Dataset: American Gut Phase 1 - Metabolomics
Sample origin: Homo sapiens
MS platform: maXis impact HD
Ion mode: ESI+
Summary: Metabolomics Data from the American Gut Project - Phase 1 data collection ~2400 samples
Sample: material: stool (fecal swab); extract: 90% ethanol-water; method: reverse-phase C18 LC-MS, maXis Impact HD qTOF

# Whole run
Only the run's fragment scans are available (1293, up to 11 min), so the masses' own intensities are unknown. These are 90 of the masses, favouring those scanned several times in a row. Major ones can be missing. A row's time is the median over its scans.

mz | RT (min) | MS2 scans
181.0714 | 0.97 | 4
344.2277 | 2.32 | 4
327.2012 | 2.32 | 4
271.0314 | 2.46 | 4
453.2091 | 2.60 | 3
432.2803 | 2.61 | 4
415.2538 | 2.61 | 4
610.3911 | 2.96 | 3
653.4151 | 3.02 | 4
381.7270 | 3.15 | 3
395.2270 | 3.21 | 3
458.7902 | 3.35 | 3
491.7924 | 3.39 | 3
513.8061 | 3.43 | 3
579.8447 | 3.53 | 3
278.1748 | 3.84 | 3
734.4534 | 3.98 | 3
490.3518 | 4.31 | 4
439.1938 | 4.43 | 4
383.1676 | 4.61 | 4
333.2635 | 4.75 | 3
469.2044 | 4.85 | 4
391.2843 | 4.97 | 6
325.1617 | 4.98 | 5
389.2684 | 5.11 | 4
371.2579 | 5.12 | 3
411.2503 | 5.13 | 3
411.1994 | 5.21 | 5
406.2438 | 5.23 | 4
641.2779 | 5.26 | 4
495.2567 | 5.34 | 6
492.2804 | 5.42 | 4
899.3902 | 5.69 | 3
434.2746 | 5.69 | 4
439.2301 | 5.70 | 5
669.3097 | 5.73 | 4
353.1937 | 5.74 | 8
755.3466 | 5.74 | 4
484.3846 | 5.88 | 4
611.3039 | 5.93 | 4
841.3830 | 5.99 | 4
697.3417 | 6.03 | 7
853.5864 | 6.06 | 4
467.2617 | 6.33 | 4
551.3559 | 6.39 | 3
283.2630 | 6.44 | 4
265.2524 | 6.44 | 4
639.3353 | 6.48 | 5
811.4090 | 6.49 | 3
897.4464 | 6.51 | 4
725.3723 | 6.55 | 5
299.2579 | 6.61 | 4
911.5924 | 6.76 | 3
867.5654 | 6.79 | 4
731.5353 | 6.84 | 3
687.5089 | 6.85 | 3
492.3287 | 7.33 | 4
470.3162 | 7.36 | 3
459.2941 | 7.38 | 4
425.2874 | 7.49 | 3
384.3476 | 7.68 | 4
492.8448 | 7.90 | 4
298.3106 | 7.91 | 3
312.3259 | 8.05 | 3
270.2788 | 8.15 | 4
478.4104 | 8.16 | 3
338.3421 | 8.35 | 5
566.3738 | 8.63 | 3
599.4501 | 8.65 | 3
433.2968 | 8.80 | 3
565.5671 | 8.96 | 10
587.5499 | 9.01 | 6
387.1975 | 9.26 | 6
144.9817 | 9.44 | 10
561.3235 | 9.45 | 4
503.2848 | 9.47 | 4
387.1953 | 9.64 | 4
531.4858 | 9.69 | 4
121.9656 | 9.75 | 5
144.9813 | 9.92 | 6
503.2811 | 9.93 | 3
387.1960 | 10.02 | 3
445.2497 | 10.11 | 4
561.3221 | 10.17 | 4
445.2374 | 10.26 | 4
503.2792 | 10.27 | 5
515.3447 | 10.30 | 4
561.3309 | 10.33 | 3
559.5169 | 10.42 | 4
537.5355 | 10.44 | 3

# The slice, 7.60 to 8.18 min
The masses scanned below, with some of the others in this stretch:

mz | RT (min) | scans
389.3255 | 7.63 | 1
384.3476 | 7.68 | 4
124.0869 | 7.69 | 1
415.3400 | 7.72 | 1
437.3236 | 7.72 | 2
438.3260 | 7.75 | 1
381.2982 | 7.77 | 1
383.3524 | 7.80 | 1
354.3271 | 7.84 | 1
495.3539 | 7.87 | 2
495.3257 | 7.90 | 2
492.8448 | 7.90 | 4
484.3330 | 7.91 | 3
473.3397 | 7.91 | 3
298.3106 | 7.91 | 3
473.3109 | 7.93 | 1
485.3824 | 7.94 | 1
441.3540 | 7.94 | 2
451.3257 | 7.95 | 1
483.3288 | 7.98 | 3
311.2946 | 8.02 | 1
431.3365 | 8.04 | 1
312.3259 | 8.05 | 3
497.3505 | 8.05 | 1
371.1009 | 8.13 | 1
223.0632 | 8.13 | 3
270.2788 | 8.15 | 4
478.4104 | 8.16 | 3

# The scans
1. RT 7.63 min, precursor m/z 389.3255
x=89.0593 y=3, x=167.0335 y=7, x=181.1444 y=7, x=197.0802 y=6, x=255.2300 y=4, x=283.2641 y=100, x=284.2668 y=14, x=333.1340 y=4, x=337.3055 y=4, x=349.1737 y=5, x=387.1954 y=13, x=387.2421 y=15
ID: Likely 2-[2-(2-hydroxyethoxy)ethoxy]ethyl hexadecanoate, CCCCCCCCCCCCCCCC(=O)OCCOCCOCCO or a close isomer (C22H44O5, [M+H]+). Confidence 0.75.
Assigned peaks:
  283.2641 C18H35O2+

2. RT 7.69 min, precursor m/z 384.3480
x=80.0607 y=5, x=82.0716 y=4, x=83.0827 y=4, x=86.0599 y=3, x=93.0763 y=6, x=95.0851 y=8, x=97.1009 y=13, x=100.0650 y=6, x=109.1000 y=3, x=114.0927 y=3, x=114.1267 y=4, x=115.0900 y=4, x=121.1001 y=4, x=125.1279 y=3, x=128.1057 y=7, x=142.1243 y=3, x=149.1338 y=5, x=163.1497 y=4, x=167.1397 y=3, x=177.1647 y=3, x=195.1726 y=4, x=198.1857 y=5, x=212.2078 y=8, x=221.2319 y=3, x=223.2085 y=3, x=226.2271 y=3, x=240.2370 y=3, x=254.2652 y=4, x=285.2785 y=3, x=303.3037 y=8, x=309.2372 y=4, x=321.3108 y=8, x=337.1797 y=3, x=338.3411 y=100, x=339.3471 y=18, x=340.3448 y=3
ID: Ion C23H46NO3+, likely [M+H]+ of C23H45NO3; structure open. Confidence 0.76.
Assigned peaks:
  338.3411 C22H44NO+ loss of CH2O2
  303.3037 C22H39+
  198.1857 C12H24NO+
  128.1057 C7H14NO+
  121.1001 C9H13+
  97.1009 C7H13+
  95.0851 C7H11+

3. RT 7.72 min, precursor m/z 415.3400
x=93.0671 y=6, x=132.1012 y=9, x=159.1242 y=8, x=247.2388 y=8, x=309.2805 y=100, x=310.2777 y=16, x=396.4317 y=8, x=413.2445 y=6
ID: Ion formula C24H47O5+; adduct and structure open. This scan alone may not settle the call.

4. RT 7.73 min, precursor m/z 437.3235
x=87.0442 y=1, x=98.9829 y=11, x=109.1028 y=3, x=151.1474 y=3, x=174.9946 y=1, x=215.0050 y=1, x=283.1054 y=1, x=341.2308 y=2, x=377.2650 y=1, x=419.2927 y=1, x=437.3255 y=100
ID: Best ion formula, uncertain: C24H46NaO5+. This ion alone may not settle the call.

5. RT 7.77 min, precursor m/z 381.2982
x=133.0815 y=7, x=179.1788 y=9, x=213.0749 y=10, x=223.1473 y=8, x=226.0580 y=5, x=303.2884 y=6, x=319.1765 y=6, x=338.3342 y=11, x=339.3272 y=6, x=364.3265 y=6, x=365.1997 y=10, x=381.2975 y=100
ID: Ion formula C21H42NaO4+; adduct and structure open. This ion alone may not settle the call.

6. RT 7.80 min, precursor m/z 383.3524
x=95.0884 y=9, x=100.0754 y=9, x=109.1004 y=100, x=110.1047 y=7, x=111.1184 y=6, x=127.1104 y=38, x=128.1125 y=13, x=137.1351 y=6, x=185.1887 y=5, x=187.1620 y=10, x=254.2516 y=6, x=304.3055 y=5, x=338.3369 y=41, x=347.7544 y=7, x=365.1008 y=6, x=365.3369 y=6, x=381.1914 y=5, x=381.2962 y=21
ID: Ion formula C24H47O3+; adduct and structure open. This scan alone may not settle the call.

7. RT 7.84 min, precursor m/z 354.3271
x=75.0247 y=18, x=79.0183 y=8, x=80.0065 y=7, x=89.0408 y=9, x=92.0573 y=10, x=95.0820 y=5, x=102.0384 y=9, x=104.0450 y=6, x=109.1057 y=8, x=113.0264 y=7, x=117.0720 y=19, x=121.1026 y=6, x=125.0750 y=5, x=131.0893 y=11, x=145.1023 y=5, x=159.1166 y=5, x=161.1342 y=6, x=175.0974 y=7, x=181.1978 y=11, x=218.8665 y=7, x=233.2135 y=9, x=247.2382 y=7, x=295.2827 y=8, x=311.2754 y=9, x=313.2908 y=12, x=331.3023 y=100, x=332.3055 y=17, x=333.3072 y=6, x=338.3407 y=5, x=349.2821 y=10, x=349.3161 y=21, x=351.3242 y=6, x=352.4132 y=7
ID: Small ions: 79.0183 C5H3O+.

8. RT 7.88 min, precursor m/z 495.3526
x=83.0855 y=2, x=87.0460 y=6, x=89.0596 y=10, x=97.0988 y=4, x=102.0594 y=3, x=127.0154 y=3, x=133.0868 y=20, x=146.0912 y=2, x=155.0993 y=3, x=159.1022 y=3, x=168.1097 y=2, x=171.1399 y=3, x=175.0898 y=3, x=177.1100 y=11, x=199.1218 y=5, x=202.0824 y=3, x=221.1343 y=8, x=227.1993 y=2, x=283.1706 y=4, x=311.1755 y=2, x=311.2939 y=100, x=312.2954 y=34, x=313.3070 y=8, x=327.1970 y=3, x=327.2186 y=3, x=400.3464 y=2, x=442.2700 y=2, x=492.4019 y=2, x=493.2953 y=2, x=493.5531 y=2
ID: Best ion formula, uncertain: C24H52N2O6P+. This scan alone may not settle the call. Confidence 0.74.
Assigned peaks:
  311.2939 C20H39O2+
  199.1218 C13H15N2+

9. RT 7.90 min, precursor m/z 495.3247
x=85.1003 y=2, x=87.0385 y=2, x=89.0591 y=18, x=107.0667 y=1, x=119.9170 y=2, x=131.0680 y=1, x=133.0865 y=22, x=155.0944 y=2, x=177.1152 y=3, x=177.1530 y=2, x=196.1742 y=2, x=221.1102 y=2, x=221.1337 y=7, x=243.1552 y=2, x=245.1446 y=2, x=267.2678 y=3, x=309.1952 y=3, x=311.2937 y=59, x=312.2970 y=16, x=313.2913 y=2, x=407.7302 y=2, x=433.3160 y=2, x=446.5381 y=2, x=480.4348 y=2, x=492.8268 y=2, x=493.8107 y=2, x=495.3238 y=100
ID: Small ions: 133.0865 C6H13O3+, 89.0591 C4H9O2+. Possible markers: 133.0865 (polyethylene glycol unit), 89.0591 (polyethylene glycol unit).

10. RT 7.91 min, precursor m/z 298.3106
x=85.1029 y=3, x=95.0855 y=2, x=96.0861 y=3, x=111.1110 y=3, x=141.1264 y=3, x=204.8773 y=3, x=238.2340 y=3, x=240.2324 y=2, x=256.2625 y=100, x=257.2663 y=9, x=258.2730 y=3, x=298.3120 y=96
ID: Ion C19H40NO+, likely [M+H]+ of C19H39NO; structure open. Confidence 0.96. Likely class: Fatty Acyls.
Assigned peaks:
  298.3120 C19H40NO+ precursor
  256.2625 C16H34NO+ loss of C3H6
Structure candidates for C19H39NO [M+H]+, most likely first:
  Hexadecanoic acid propylamide, CCCCCCCCCCCCCCCC(=O)NCCC: 0.15
  Palmitoylisopropylamide, CCCCCCCCCCCCCCCC(=O)NC(C)C: 0.09
  something else: 0.76

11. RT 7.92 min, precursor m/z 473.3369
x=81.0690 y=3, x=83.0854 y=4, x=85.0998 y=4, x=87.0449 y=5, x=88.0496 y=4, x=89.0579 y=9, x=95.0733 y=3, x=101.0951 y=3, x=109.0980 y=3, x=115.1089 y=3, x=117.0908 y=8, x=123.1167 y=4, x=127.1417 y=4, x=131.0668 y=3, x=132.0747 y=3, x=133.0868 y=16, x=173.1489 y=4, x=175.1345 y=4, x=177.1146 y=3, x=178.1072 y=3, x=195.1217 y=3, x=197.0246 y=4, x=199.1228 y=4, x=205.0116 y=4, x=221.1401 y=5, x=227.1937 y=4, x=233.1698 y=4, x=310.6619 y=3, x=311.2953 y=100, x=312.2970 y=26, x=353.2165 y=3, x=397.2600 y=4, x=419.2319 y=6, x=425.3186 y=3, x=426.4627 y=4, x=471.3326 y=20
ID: Tentatively Phylloquinone, CC(=CCC1=C(C)C(=O)c2ccccc2C1=O)CCCC(C)CCCC(C)CCCC(C)C or a related isomer (C31H46O2, [M+Na]+). This scan alone may not settle the call. Confidence 0.51.
Assigned peaks:
  311.2953 C20H39O2+
  123.1167 C9H15+
  117.0908 C6H13O2+
  83.0854 C6H11+

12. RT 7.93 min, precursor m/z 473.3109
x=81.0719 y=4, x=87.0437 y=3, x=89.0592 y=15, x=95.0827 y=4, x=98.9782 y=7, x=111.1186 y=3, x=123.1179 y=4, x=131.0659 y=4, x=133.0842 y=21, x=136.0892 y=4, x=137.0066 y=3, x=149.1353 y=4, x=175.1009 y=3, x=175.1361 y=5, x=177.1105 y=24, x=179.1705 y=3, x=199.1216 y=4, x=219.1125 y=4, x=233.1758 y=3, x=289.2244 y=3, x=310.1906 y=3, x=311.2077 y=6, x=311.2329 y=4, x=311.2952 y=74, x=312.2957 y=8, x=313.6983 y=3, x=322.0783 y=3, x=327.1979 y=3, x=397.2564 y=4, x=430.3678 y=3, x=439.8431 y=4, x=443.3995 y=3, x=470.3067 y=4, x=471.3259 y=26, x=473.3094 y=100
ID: Best ion formula, uncertain: C25H45O8+. This scan alone may not settle the call. Confidence 0.70.
Assigned peaks:
  473.3094 C25H45O8+ precursor
  397.2564 C22H37O6+ loss of C3H8O2
  311.2952 C20H39O2+
  311.2077 C14H31O7+
  89.0592 C4H9O2+
  87.0437 C4H7O2+

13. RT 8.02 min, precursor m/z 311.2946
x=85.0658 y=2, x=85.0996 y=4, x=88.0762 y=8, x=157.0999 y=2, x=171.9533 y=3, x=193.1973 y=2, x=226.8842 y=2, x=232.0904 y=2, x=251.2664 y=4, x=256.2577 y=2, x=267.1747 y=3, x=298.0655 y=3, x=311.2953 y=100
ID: Ion formula C20H39O2+; adduct and structure open. This scan alone may not settle the call.

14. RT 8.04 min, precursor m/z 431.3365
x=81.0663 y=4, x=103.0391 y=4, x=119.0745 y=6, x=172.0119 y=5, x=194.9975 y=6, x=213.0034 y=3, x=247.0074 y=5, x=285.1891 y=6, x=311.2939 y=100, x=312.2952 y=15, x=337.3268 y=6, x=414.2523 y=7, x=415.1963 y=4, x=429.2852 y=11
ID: Best ion formula, uncertain: C24H47O6+. This scan alone may not settle the call. Confidence 0.87.
Assigned peaks:
  311.2939 C20H39O2+
  103.0391 C4H7O3+

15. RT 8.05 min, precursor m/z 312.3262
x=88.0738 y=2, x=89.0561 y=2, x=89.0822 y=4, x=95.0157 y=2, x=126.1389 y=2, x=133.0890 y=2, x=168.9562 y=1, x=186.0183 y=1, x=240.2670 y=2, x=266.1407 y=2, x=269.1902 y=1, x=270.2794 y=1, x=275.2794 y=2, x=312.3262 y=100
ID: Ion formula C20H42NO+; adduct and structure open. This scan alone may not settle the call.

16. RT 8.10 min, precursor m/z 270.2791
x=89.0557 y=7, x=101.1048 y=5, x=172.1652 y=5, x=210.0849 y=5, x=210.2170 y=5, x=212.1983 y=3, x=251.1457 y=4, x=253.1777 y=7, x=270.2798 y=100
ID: Ion formula C17H36NO+; adduct and structure open. This scan alone may not settle the call.

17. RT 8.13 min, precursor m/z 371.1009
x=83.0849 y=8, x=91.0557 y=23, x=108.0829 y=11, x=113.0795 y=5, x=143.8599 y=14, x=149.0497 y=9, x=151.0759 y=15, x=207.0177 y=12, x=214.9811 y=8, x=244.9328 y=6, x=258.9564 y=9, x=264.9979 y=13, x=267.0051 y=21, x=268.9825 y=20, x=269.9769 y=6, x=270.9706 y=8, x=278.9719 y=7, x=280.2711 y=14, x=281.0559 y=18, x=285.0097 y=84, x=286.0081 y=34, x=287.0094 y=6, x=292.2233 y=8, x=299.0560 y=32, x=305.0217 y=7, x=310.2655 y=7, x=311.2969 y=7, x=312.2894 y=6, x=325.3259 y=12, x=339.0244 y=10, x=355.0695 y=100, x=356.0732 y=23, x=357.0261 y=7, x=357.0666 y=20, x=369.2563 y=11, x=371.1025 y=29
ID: Likely siloxane background ion. Confidence 0.95.

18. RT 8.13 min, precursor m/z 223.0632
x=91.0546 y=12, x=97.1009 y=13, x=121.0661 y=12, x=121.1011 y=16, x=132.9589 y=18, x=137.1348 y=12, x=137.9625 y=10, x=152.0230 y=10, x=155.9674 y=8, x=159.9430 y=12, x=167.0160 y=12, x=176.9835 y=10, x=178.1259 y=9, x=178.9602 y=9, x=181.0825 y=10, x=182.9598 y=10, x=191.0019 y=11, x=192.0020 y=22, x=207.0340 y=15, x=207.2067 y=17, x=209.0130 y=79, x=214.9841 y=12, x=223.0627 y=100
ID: Likely siloxane background ion. This scan alone may not settle the call. Confidence 0.93.

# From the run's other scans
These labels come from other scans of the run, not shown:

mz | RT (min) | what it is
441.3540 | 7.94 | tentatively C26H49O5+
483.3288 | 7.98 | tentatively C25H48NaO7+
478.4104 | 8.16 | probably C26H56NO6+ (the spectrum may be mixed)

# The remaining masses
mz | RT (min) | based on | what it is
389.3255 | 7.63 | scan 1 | likely 2-[2-(2-hydroxyethoxy)ethoxy]ethyl hexadecanoate or an isomer, C22H44O5 [M+H]+, usually a lab contaminant
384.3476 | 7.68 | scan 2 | probably C23H45NO3 [M+H]+
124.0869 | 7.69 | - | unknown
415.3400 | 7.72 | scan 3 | probably C24H47O5+
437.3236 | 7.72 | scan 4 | tentatively C24H46NaO5+
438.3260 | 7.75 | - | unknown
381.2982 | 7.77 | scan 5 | probably C21H42NaO4+
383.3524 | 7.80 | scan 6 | probably C24H47O3+
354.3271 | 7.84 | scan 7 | unknown
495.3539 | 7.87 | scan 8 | tentatively C24H52N2O6P+
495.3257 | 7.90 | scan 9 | unknown
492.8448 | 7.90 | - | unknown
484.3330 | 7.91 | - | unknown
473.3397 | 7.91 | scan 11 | tentatively Phylloquinone or an isomer, C31H46O2 [M+Na]+
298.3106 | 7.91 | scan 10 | probably C19H39NO [M+H]+
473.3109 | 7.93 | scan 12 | tentatively C25H45O8+
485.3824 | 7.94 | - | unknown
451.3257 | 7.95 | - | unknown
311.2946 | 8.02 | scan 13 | probably C20H39O2+
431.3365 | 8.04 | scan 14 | tentatively C24H47O6+
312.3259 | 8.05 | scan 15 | probably C20H42NO+
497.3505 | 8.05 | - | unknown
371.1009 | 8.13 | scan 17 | probably a siloxane background ion
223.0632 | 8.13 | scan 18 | probably a siloxane background ion
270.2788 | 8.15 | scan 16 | probably C17H36NO+